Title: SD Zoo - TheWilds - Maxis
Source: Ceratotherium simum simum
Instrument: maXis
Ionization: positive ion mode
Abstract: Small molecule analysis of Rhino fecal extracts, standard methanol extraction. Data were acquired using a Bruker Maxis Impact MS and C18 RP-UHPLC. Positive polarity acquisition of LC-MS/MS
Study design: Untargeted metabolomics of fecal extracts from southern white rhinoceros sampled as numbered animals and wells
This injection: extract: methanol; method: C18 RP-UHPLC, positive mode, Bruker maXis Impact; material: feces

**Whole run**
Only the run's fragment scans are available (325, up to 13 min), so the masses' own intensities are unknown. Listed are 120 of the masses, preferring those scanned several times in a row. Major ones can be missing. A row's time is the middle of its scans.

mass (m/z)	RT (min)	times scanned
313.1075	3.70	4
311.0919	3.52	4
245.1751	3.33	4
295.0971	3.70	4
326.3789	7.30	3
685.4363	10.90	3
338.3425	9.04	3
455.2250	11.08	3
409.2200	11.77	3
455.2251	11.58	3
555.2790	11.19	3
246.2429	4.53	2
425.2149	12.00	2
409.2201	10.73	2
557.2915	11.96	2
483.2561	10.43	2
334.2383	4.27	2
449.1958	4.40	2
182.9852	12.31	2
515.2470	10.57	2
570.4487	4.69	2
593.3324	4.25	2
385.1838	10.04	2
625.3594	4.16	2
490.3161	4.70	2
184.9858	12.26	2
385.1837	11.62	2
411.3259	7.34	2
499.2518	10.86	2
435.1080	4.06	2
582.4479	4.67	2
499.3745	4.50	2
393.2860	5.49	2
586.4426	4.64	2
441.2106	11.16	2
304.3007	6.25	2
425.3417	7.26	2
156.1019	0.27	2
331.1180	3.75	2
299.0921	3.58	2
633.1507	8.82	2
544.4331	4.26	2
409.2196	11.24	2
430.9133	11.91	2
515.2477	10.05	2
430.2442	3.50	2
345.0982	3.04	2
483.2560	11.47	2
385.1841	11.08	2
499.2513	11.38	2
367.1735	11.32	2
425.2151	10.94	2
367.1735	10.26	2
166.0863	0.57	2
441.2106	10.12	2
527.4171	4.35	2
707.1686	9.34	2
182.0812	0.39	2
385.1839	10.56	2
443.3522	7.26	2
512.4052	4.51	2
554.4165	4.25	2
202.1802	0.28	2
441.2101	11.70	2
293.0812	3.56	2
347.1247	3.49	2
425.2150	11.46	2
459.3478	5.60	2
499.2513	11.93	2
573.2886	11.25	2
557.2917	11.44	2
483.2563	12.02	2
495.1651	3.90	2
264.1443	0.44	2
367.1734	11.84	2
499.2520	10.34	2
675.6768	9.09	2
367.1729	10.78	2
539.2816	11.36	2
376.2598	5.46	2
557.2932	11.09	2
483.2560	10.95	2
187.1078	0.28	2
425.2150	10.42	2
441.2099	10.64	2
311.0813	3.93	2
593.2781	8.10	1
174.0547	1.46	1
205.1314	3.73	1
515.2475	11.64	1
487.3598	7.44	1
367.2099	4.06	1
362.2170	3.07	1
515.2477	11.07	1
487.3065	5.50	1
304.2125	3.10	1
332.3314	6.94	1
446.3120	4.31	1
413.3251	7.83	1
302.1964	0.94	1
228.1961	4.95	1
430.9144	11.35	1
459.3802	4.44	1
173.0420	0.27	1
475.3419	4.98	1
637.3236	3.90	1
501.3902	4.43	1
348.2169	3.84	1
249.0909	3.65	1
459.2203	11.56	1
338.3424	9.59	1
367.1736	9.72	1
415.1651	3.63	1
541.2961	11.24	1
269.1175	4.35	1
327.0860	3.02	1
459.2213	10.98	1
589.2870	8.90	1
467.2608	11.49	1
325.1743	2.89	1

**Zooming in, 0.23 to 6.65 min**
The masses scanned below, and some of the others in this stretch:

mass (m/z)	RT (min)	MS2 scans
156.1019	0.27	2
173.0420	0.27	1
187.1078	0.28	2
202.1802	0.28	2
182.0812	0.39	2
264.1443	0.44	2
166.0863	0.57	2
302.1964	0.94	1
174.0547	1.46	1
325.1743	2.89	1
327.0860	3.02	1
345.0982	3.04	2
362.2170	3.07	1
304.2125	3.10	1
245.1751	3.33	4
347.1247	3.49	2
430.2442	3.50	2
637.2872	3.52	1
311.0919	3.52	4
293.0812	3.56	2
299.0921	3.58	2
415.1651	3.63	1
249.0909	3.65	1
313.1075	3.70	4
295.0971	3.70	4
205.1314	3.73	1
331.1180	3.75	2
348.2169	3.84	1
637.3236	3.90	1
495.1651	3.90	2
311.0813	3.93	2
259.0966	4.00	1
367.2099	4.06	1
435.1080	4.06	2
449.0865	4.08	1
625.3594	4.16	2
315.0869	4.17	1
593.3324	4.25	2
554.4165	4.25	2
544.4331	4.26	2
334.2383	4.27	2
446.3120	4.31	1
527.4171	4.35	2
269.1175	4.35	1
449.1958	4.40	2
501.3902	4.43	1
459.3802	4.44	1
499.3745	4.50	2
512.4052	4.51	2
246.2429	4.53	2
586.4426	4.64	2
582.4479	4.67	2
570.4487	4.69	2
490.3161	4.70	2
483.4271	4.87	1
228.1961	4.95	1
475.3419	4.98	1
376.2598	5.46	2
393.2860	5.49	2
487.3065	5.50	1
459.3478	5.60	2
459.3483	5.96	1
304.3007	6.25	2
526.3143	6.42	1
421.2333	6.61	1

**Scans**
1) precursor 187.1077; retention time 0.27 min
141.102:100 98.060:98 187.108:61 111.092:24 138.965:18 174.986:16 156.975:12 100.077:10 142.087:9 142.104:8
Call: Composition C8H15N2O3+; not identified further.
Annotated peaks: 187.108 C8H15N2O3+ (precursor) | 142.087 C7H12NO2+ (loss of CH3NO) | 141.102 C7H13N2O+ (loss of CH2O2) | 111.092 C6H11N2+ (loss of C2H4O3) | 100.077 C5H10NO+ (loss of C3H5NO2) | 98.060 C5H8NO+ (loss of C3H7NO2)

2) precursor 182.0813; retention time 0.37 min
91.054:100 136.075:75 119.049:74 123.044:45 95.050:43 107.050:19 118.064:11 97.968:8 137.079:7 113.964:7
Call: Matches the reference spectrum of Tyrosine. Formula C9H11NO3, ion [M+H]+, structure NC(Cc1ccc(O)cc1)C(=O)O. Stereochemistry is not determined.
Annotated peaks: 136.075 C8H10NO+ tyrosine immonium | 119.049 C8H7O+ (loss of CH5NO2) | 118.064 C8H8N+ (loss of CH2O2 + H2O) | 107.050 C7H7O+ hydroxybenzyl | 95.050 C6H7O+ from *c1ccc(O)cc1 | 91.054 C7H7+ benzyl/tropylium

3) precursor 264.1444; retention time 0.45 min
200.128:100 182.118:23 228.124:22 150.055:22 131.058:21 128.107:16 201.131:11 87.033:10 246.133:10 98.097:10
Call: C11H22NO6+; most likely C11H21NO6 as [M+H]+. No structure assigned.
Annotated peaks: 246.133 C11H20NO5+ (loss of H2O) | 228.124 C11H18NO4+ (loss of 2 H2O) | 200.128 C10H18NO3+ (loss of CH2O2 + H2O) | 182.118 C10H16NO2+ | 150.055 C8H8NO2+ | 128.107 C7H14NO+ (loss of C4H8O5) | 98.097 C6H12N+ (loss of C5H10O6)
Possible structures for C11H21NO6 [M+H]+ (probability): CC(C)CC(NCC(=O)C(O)C(O)CO)C(=O)O (0.12) | CC(C)CC(NCC1(O)OCC(O)C1O)C(=O)O (in silico) (0.11) | not listed (0.77)

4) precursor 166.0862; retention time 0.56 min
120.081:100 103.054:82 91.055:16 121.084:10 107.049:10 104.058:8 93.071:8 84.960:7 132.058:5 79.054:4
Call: Level 2: Phenylalanine | C9H11NO2 | [M+H]+ | NC(Cc1ccccc1)C(=O)O A positional isomer or stereoisomer could give the same spectrum.
Annotated peaks: 120.081 C8H10N+ phenylalanine immonium | 107.049 C7H7O+ (loss of C2H5NO) | 103.054 C8H7+ (loss of CH5NO2) | 93.071 C7H9+ from *Cc1ccccc1 | 91.055 C7H7+ benzyl/tropylium | 79.054 C6H7+ from *c1ccccc1

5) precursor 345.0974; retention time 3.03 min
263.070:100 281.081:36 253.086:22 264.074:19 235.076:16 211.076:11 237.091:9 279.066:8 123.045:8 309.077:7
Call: C18H17O7+; most likely C18H16O7 as [M+H]+. No structure assigned.
Annotated peaks: 309.077 C18H13O5+ (loss of 2 H2O) | 281.081 C17H13O4+ (loss of CH2O2 + H2O) | 279.066 C17H11O4+ | 263.070 C17H11O3+ | 253.086 C16H13O3+ (loss of C2H4O4) | 237.091 C16H13O2+ (loss of C2H4O5) | 235.076 C16H11O2+ (loss of C2H6O5) | 211.076 C14H11O2+ (loss of C4H6O5)

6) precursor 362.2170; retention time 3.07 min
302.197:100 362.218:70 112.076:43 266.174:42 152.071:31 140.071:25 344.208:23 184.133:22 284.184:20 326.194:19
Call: C17H32NO7+; most likely C17H31NO7 as [M+H]+. No structure assigned.
Annotated peaks: 362.218 C17H32NO7+ (precursor) | 344.208 C17H30NO6+ (loss of H2O) | 302.197 C15H28NO5+ (loss of C2H4O2) | 284.184 C15H26NO4+ (loss of C2H6O3) | 266.174 C15H24NO3+ | 184.133 C10H18NO2+ (loss of C7H14O5) | 152.071 C8H10NO2+ | 140.071 C7H10NO2+ | 112.076 C6H10NO+

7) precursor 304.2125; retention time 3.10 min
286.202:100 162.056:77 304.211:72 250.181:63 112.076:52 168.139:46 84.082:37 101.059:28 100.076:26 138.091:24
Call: C15H30NO5+; most likely C15H29NO5 as [M+H]+. No structure assigned.
Annotated peaks: 304.211 C15H30NO5+ (precursor) | 286.202 C15H28NO4+ (loss of H2O) | 250.181 C15H24NO2+ (loss of 3 H2O) | 168.139 C10H18NO+ (loss of C5H12O4) | 138.091 C8H12NO+ | 112.076 C6H10NO+ (loss of C9H20O4) | 101.059 C5H9O2+ | 100.076 C5H10NO+ | 84.082 C5H10N+
Possible structures for C15H29NO5 [M+H]+ (probability): O=C(O)CCCCCCCC(O)CNCCCCC(=O)O (in silico) (0.11) | not listed (0.89)

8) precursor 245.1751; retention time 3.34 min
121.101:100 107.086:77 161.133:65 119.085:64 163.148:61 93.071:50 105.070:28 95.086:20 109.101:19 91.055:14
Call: C13H25O4+; most likely C13H24O4 as [M+H]+. No structure assigned. Class: Prenol lipids.
Annotated peaks: 163.148 C12H19+ | 161.133 C12H17+ | 121.101 C9H13+ | 119.085 C9H11+ | 109.101 C8H13+ (loss of C5H12O4) | 107.086 C8H11+ | 105.070 C8H9+ | 95.086 C7H11+ (loss of C6H14O4) | 93.071 C7H9+ | 91.055 C7H7+

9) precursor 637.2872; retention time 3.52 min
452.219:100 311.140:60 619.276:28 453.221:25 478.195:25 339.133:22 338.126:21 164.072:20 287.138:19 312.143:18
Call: C33H41N4O9+; most likely C33H40N4O9 as [M+H]+. No structure assigned.
Annotated peaks: 619.276 C33H39N4O8+ (loss of H2O) | 338.126 C16H20NO7+ | 311.140 C18H19N2O3+ | 164.072 C9H10NO2+
Possible structures for C33H40N4O9 [M+H]+ (probability): CC1=C(CCC(=O)O)C(=Cc2[nH]c(CC3NC(=O)C(C(O)CO)=C3C)c(C)c2CCC(=O)O)N=C1C=C1NC(=O)C(C)=C1CCO (in silico) (0.06) | Cc1c(C=O)[nH]c(Cc2[nH]c3c(c2C)C(=O)C(C(=O)O)C3c2[nH]c(CC3NC(=O)C(CO)C3C)c(C)c2CCC(=O)O)c1CCO (in silico) (0.04) | not listed (0.90)

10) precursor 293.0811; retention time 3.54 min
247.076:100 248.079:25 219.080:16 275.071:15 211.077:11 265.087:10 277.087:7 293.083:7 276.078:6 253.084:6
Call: Composition C18H13O4+; not identified further.
Annotated peaks: 293.083 C18H13O4+ (precursor) | 275.071 C18H11O3+ (loss of H2O) | 265.087 C17H13O3+ (loss of CO) | 247.076 C17H11O2+ (loss of CH2O2) | 219.080 C16H11O+ (loss of C2H2O3) | 211.077 C14H11O2+ (loss of C4H2O2)
Possible structures for C18H12O4 [M+H]+ (probability): 2,3-bis(4-hydroxyphenyl)cyclohexa-2,5-diene-1,4-dione, O=C1C=CC(=O)C(c2ccc(O)cc2)=C1c1ccc(O)cc1 (0.06) | 4,5,9-trihydroxy-2-methylbenzo[b]fluoren-10-one, Cc1cc(O)c2c(c1)C=C1C(=O)c3c(O)cccc3C(O)=C12 (0.04) | not listed (0.90)

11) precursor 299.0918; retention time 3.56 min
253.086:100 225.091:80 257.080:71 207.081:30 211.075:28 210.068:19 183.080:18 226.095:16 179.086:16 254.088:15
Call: Composition C17H15O5+; not identified further.
Annotated peaks: 257.080 C15H13O4+ (loss of C2H2O) | 253.086 C16H13O3+ (loss of CH2O2) | 225.091 C15H13O2+ (loss of C2H2O3) | 211.075 C14H11O2+ (loss of C3H4O3) | 207.081 C15H11O+ (loss of C2H4O4) | 183.080 C13H11O+ (loss of C4H4O4) | 179.086 C14H11+ (loss of C3H4O5)

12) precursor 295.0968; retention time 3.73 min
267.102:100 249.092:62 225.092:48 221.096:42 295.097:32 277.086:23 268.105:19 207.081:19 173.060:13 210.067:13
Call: Composition C18H15O4+; not identified further.
Annotated peaks: 295.097 C18H15O4+ (precursor) | 277.086 C18H13O3+ (loss of H2O) | 267.102 C17H15O3+ (loss of CO) | 249.092 C17H13O2+ (loss of CH2O2) | 225.092 C15H13O2+ (loss of C3H2O2) | 221.096 C16H13O+ (loss of C2H2O3) | 207.081 C15H11O+ (loss of C3H4O3) | 173.060 C11H9O2+ (loss of C7H6O2)

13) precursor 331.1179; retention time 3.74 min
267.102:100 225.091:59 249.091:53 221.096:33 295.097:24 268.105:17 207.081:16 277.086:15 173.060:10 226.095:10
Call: C18H19O6+; most likely C18H18O6 as [M+H]+. No structure assigned.
Annotated peaks: 295.097 C18H15O4+ (loss of 2 H2O) | 277.086 C18H13O3+ (loss of 3 H2O) | 267.102 C17H15O3+ (loss of CH2O2 + H2O) | 249.091 C17H13O2+ | 225.091 C15H13O2+ (loss of C3H6O4) | 221.096 C16H13O+ (loss of C2H6O5) | 207.081 C15H11O+ (loss of C3H8O5) | 173.060 C11H9O2+ (loss of C7H10O4)

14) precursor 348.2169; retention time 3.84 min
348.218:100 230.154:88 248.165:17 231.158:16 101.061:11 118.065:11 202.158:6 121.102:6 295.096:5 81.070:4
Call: Composition C20H30NO4+; not identified further.
Annotated peaks: 348.218 C20H30NO4+ (precursor) | 248.165 C15H22NO2+ (loss of C5H8O2) | 230.154 C15H20NO+ (loss of C5H10O3) | 121.102 C9H13+ | 118.065 C8H8N+ | 101.061 C5H9O2+ | 81.070 C6H9+

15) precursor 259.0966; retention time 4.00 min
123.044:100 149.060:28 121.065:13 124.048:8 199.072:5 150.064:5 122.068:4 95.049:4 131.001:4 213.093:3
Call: C15H15O4+; most likely C15H14O4 as [M+H]+. No structure assigned.
Annotated peaks: 149.060 C9H9O2+ (loss of C6H6O2) | 121.065 C8H9O+ (loss of C7H6O3)
Possible structures for C15H14O4 [M+H]+ (probability): Demethylvestitol, Oc1ccc(C2COc3cc(O)ccc3C2)c(O)c1 (0.35) | 3'-Hydroxyequol, Oc1ccc2c(c1)OCC(c1ccc(O)c(O)c1)C2 (0.03) | not listed (0.62)

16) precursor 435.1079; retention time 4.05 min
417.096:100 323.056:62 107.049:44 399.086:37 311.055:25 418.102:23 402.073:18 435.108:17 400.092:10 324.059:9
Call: C24H19O8+; most likely C24H18O8 as [M+H]+. No structure assigned.
Annotated peaks: 435.108 C24H19O8+ (precursor) | 417.096 C24H17O7+ (loss of H2O) | 399.086 C24H15O6+ (loss of 2 H2O) | 323.056 C18H11O6+ (loss of C6H8O2) | 311.055 C17H11O6+ (loss of C7H8O2) | 107.049 C7H7O+

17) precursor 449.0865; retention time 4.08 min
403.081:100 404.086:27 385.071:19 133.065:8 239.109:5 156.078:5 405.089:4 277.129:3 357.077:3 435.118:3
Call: C24H17O9+; most likely C24H16O9 as [M+H]+. No structure assigned.
Annotated peaks: 403.081 C23H15O7+ (loss of CH2O2) | 385.071 C23H13O6+ (loss of CH2O2 + H2O) | 133.065 C9H9O+
Possible structures for C24H16O9 [M+H]+ (probability): CC(C(=O)O)c1c(O)cc2c(c1C(=O)O)C1(OC(=O)c3ccccc31)c1ccc(O)cc1O2 (0.04) | 11-O-Demethyl-6-deoxypradinone I, Cc1cc2c(c(O)c1C(=O)O)-c1c(cc3c(c1O)C(=O)c1cc(O)cc(O)c1C3=O)CC2O (0.04) | CC(C(=O)O)c1ccc2c(c1C(=O)O)C(=O)OC21c2ccc(O)cc2Oc2cc(O)ccc21 (0.04) | not listed (0.88)

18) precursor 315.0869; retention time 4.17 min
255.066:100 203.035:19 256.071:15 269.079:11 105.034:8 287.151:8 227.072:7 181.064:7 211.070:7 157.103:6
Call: Composition C17H15O6+; not identified further.
Annotated peaks: 255.066 C15H11O4+ (loss of C2H4O2) | 227.072 C14H11O3+ (loss of C3H4O3) | 203.035 C11H7O4+ (loss of C6H8O2) | 181.064 C13H9O+ (loss of C4H6O5) | 105.034 C7H5O+

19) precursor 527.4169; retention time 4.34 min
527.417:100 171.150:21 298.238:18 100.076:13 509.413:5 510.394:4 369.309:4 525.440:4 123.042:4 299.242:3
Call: C28H55N4O5+; most likely C28H54N4O5 as [M+H]+. No structure assigned.
Annotated peaks: 527.417 C28H55N4O5+ (precursor) | 510.394 C28H52N3O5+ (loss of NH3) | 369.309 C21H41N2O3+ (loss of C7H14N2O2) | 298.238 C17H32NO3+ | 171.150 C9H19N2O+ | 100.076 C5H10NO+

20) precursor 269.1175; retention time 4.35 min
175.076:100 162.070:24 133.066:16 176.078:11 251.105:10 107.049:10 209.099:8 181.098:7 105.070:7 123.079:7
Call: Composition C17H17O3+; not identified further.
Annotated peaks: 251.105 C17H15O2+ (loss of H2O) | 209.099 C15H13O+ (loss of C2H4O2) | 175.076 C11H11O2+ (loss of C6H6O) | 133.066 C9H9O+ (loss of C8H8O2) | 123.079 C8H11O+ (loss of C9H6O2) | 107.049 C7H7O+ (loss of C10H10O2) | 105.070 C8H9+ (loss of C9H8O3)

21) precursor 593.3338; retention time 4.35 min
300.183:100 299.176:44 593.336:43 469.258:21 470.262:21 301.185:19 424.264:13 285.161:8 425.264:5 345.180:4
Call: C33H45N4O6+; most likely C33H44N4O6 as [M+H]+. No structure assigned. Class: Tetrapyrroles and derivatives.
Annotated peaks: 593.336 C33H45N4O6+ (precursor) | 470.262 C26H36N3O5+ (loss of C7H9NO) | 469.258 C28H37O6+ (loss of C5H8N4) | 300.183 C15H26NO5+ | 299.176 C18H23N2O2+ | 285.161 C17H21N2O2+
Possible structures for C33H44N4O6 [M+H]+ (probability): Urobilinogen, CCC1=C(C)C(Cc2[nH]c(Cc3[nH]c(CC4NC(=O)C(C)=C4CC)c(C)c3CCC(=O)O)c(CCC(=O)O)c2C)NC1=O (0.49) | CCC=C(C)C(Cc1[nH]c(C=C2N=C(CC3NC(=O)C(C)=C3CC)C(C)=C2CCC(=O)O)c(CCC(=O)O)c1C)NC=O (0.04) | not listed (0.47)

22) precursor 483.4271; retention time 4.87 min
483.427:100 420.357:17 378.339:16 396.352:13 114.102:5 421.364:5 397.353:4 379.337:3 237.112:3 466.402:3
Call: C27H55N4O3+ fits the precursor's mass; [M+H]+ of C27H54N4O3. Structure not assigned.
Annotated peaks: 483.427 C27H55N4O3+ (precursor) | 466.402 C27H52N3O3+ (loss of NH3) | 420.357 C25H46N3O2+ | 379.337 C23H43N2O2+ (loss of C4H12N2O) | 378.339 C24H44NO2+ (loss of C3H11N3O) | 114.102 C5H12N3+

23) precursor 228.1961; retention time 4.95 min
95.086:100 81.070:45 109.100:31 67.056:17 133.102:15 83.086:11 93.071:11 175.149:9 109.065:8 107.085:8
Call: Composition C13H26NO2+; not identified further.
Annotated peaks: 175.149 C13H19+ (loss of 2 H2O + NH3) | 133.102 C10H13+ | 109.100 C8H13+ (loss of C5H13NO2) | 109.065 C7H9O+ | 107.085 C8H11+ | 95.086 C7H11+ (loss of C6H15NO2) | 93.071 C7H9+ | 83.086 C6H11+ (loss of C7H15NO2) | 81.070 C6H9+ (loss of C7H17NO2)

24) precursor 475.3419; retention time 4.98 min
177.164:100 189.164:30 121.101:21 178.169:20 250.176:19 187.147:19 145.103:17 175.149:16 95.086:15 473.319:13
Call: C29H47O5+; most likely C29H46O5 as [M+H]+. No structure assigned.
Annotated peaks: 189.164 C14H21+ | 187.147 C14H19+ | 177.164 C13H21+ | 175.149 C13H19+ | 145.103 C11H13+ | 121.101 C9H13+ | 95.086 C7H11+

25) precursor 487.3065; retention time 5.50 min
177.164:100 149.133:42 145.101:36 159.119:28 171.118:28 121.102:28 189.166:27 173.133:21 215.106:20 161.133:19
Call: Composition C29H43O6+; not identified further.
Annotated peaks: 215.106 C14H15O2+ | 189.166 C14H21+ | 177.164 C13H21+ | 173.133 C13H17+ | 171.118 C13H15+ | 161.133 C12H17+ | 149.133 C11H17+ | 145.101 C11H13+ | 121.102 C9H13+

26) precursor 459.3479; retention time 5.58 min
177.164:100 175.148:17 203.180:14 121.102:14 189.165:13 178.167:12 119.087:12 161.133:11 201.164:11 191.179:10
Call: C29H47O4+; most likely C29H46O4 as [M+H]+. No structure assigned. Class: Prenol lipids.
Annotated peaks: 203.180 C15H23+ | 201.164 C15H21+ | 191.179 C14H23+ | 189.165 C14H21+ | 177.164 C13H21+ | 175.148 C13H19+ | 161.133 C12H17+ | 121.102 C9H13+ | 119.087 C9H11+

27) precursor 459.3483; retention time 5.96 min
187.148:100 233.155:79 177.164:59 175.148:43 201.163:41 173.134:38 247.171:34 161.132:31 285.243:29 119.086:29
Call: C29H47O4+; most likely C29H46O4 as [M+H]+. No structure assigned. Class: Prenol lipids.
Annotated peaks: 285.243 C17H33O3+ (loss of C12H14O) | 247.171 C16H23O2+ | 233.155 C15H21O2+ | 201.163 C15H21+ | 187.148 C14H19+ | 177.164 C13H21+ | 175.148 C13H19+ | 173.134 C13H17+ | 161.132 C12H17+ | 119.086 C9H11+

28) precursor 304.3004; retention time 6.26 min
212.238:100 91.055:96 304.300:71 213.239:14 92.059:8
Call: Benzododecinium, CCCCCCCCCCCC[N+](C)(C)Cc1ccccc1 or a close isomer (C21H38N, [M]+).
Annotated peaks: 304.300 C21H38N+ (precursor) | 212.238 C14H30N+ (loss of C7H8) | 91.055 C7H7+

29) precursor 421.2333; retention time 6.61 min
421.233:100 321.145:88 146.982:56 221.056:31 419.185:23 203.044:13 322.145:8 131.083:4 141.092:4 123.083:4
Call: C18H39NaO7P+; most likely C18H39O7P as [M+Na]+. No structure assigned.
Annotated peaks: 421.233 C18H39NaO7P+ (precursor) | 321.145 C12H27NaO6P+ (loss of C6H12O) | 203.044 C6H13NaO4P+ | 146.982 C2H5NaO4P+ | 141.092 C8H13O2+
Possible structures for C18H39O7P [M+Na]+ (probability): Tri(butoxyethyl)phosphate, CCCCOCCOP(=O)(OCCOCCCC)OCCOCCCC (0.17) | not listed (0.83)

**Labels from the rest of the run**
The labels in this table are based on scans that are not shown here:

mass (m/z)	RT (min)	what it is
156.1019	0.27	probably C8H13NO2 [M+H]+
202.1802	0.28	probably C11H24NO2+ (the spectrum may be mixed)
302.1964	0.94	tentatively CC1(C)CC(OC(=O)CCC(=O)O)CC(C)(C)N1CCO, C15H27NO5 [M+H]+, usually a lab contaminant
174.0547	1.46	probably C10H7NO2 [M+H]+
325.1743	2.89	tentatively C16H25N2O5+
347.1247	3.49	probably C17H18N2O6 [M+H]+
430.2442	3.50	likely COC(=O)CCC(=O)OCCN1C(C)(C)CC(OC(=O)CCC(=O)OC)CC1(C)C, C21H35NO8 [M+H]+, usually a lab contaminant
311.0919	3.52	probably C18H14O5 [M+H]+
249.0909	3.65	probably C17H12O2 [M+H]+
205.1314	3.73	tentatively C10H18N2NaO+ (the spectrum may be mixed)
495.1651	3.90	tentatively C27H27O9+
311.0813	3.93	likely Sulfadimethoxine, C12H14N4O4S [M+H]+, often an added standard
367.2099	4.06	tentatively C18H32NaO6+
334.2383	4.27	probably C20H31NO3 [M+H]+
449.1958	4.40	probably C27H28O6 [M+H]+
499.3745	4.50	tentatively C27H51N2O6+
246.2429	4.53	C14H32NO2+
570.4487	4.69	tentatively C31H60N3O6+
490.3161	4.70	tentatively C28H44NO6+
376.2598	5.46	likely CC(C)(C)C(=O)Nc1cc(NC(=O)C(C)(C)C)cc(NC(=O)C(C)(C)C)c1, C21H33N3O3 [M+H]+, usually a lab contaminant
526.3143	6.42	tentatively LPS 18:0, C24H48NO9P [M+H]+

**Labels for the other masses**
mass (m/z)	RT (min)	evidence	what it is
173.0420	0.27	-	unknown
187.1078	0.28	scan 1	C8H15N2O3+
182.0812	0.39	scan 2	putatively Tyrosine, C9H11NO3 [M+H]+
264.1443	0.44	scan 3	probably C11H21NO6 [M+H]+
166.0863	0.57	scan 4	putatively Phenylalanine, C9H11NO2 [M+H]+
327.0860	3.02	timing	probably [M+H-H2O]+ of the molecule that gives 345.0982 (C18H16O7)
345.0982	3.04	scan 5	probably C18H16O7 [M+H]+
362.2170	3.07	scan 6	probably C17H31NO7 [M+H]+
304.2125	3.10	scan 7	probably C15H29NO5 [M+H]+
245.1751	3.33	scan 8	probably C13H24O4 [M+H]+
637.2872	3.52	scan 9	probably C33H40N4O9 [M+H]+
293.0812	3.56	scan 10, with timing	probably [M+H-H2O]+ of the molecule that gives 311.0919 (C18H14O5)
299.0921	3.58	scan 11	C17H15O5+
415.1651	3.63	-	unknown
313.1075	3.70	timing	probably [M+H-H2O]+ of the molecule that gives 331.1180 (C18H18O6)
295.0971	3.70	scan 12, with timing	probably [M+H-2H2O]+ of the molecule that gives 331.1180 (C18H18O6)
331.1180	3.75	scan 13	probably C18H18O6 [M+H]+
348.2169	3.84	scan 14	C20H30NO4+
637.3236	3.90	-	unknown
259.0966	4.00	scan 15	probably C15H14O4 [M+H]+
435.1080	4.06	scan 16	probably C24H18O8 [M+H]+
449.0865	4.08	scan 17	probably C24H16O9 [M+H]+
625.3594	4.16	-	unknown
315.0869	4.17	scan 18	C17H15O6+
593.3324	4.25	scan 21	probably C33H44N4O6 [M+H]+
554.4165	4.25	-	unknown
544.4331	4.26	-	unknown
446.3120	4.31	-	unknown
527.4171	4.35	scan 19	probably C28H54N4O5 [M+H]+
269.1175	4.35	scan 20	C17H17O3+
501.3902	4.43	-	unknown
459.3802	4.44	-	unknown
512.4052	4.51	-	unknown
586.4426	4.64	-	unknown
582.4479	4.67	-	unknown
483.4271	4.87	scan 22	probably C27H54N4O3 [M+H]+
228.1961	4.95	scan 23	C13H26NO2+
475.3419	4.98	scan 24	probably C29H46O5 [M+H]+
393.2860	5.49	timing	probably [M+NH4]+ of the molecule that gives 376.2598 (C21H33N3O3), usually a lab contaminant
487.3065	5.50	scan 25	C29H43O6+
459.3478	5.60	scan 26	probably C29H46O4 [M+H]+
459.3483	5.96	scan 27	probably C29H46O4 [M+H]+
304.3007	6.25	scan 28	Benzododecinium or an isomer, C21H38N [M]+, usually a lab contaminant
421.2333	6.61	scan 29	probably C18H39O7P [M+Na]+

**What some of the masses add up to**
- At 3.04 min, 2 masses probably come from one molecule, C18H16O7: 345.0982 [M+H]+ and 327.0860 [M+H-H2O]+.
- At 3.52 min, 2 masses probably come from one molecule, C18H14O5: 311.0919 [M+H]+ and 293.0812 [M+H-H2O]+.
- At 3.75 min, 3 masses probably come from one molecule, C18H18O6: 331.1180 [M+H]+, 313.1075 [M+H-H2O]+ and 295.0971 [M+H-2H2O]+.
- At 5.46 min, 2 masses probably come from one molecule, likely CC(C)(C)C(=O)Nc1cc(NC(=O)C(C)(C)C)cc(NC(=O)C(C)(C)C)c1 (C21H33N3O3), usually a lab contaminant: 376.2598 [M+H]+ and 393.2860 [M+NH4]+.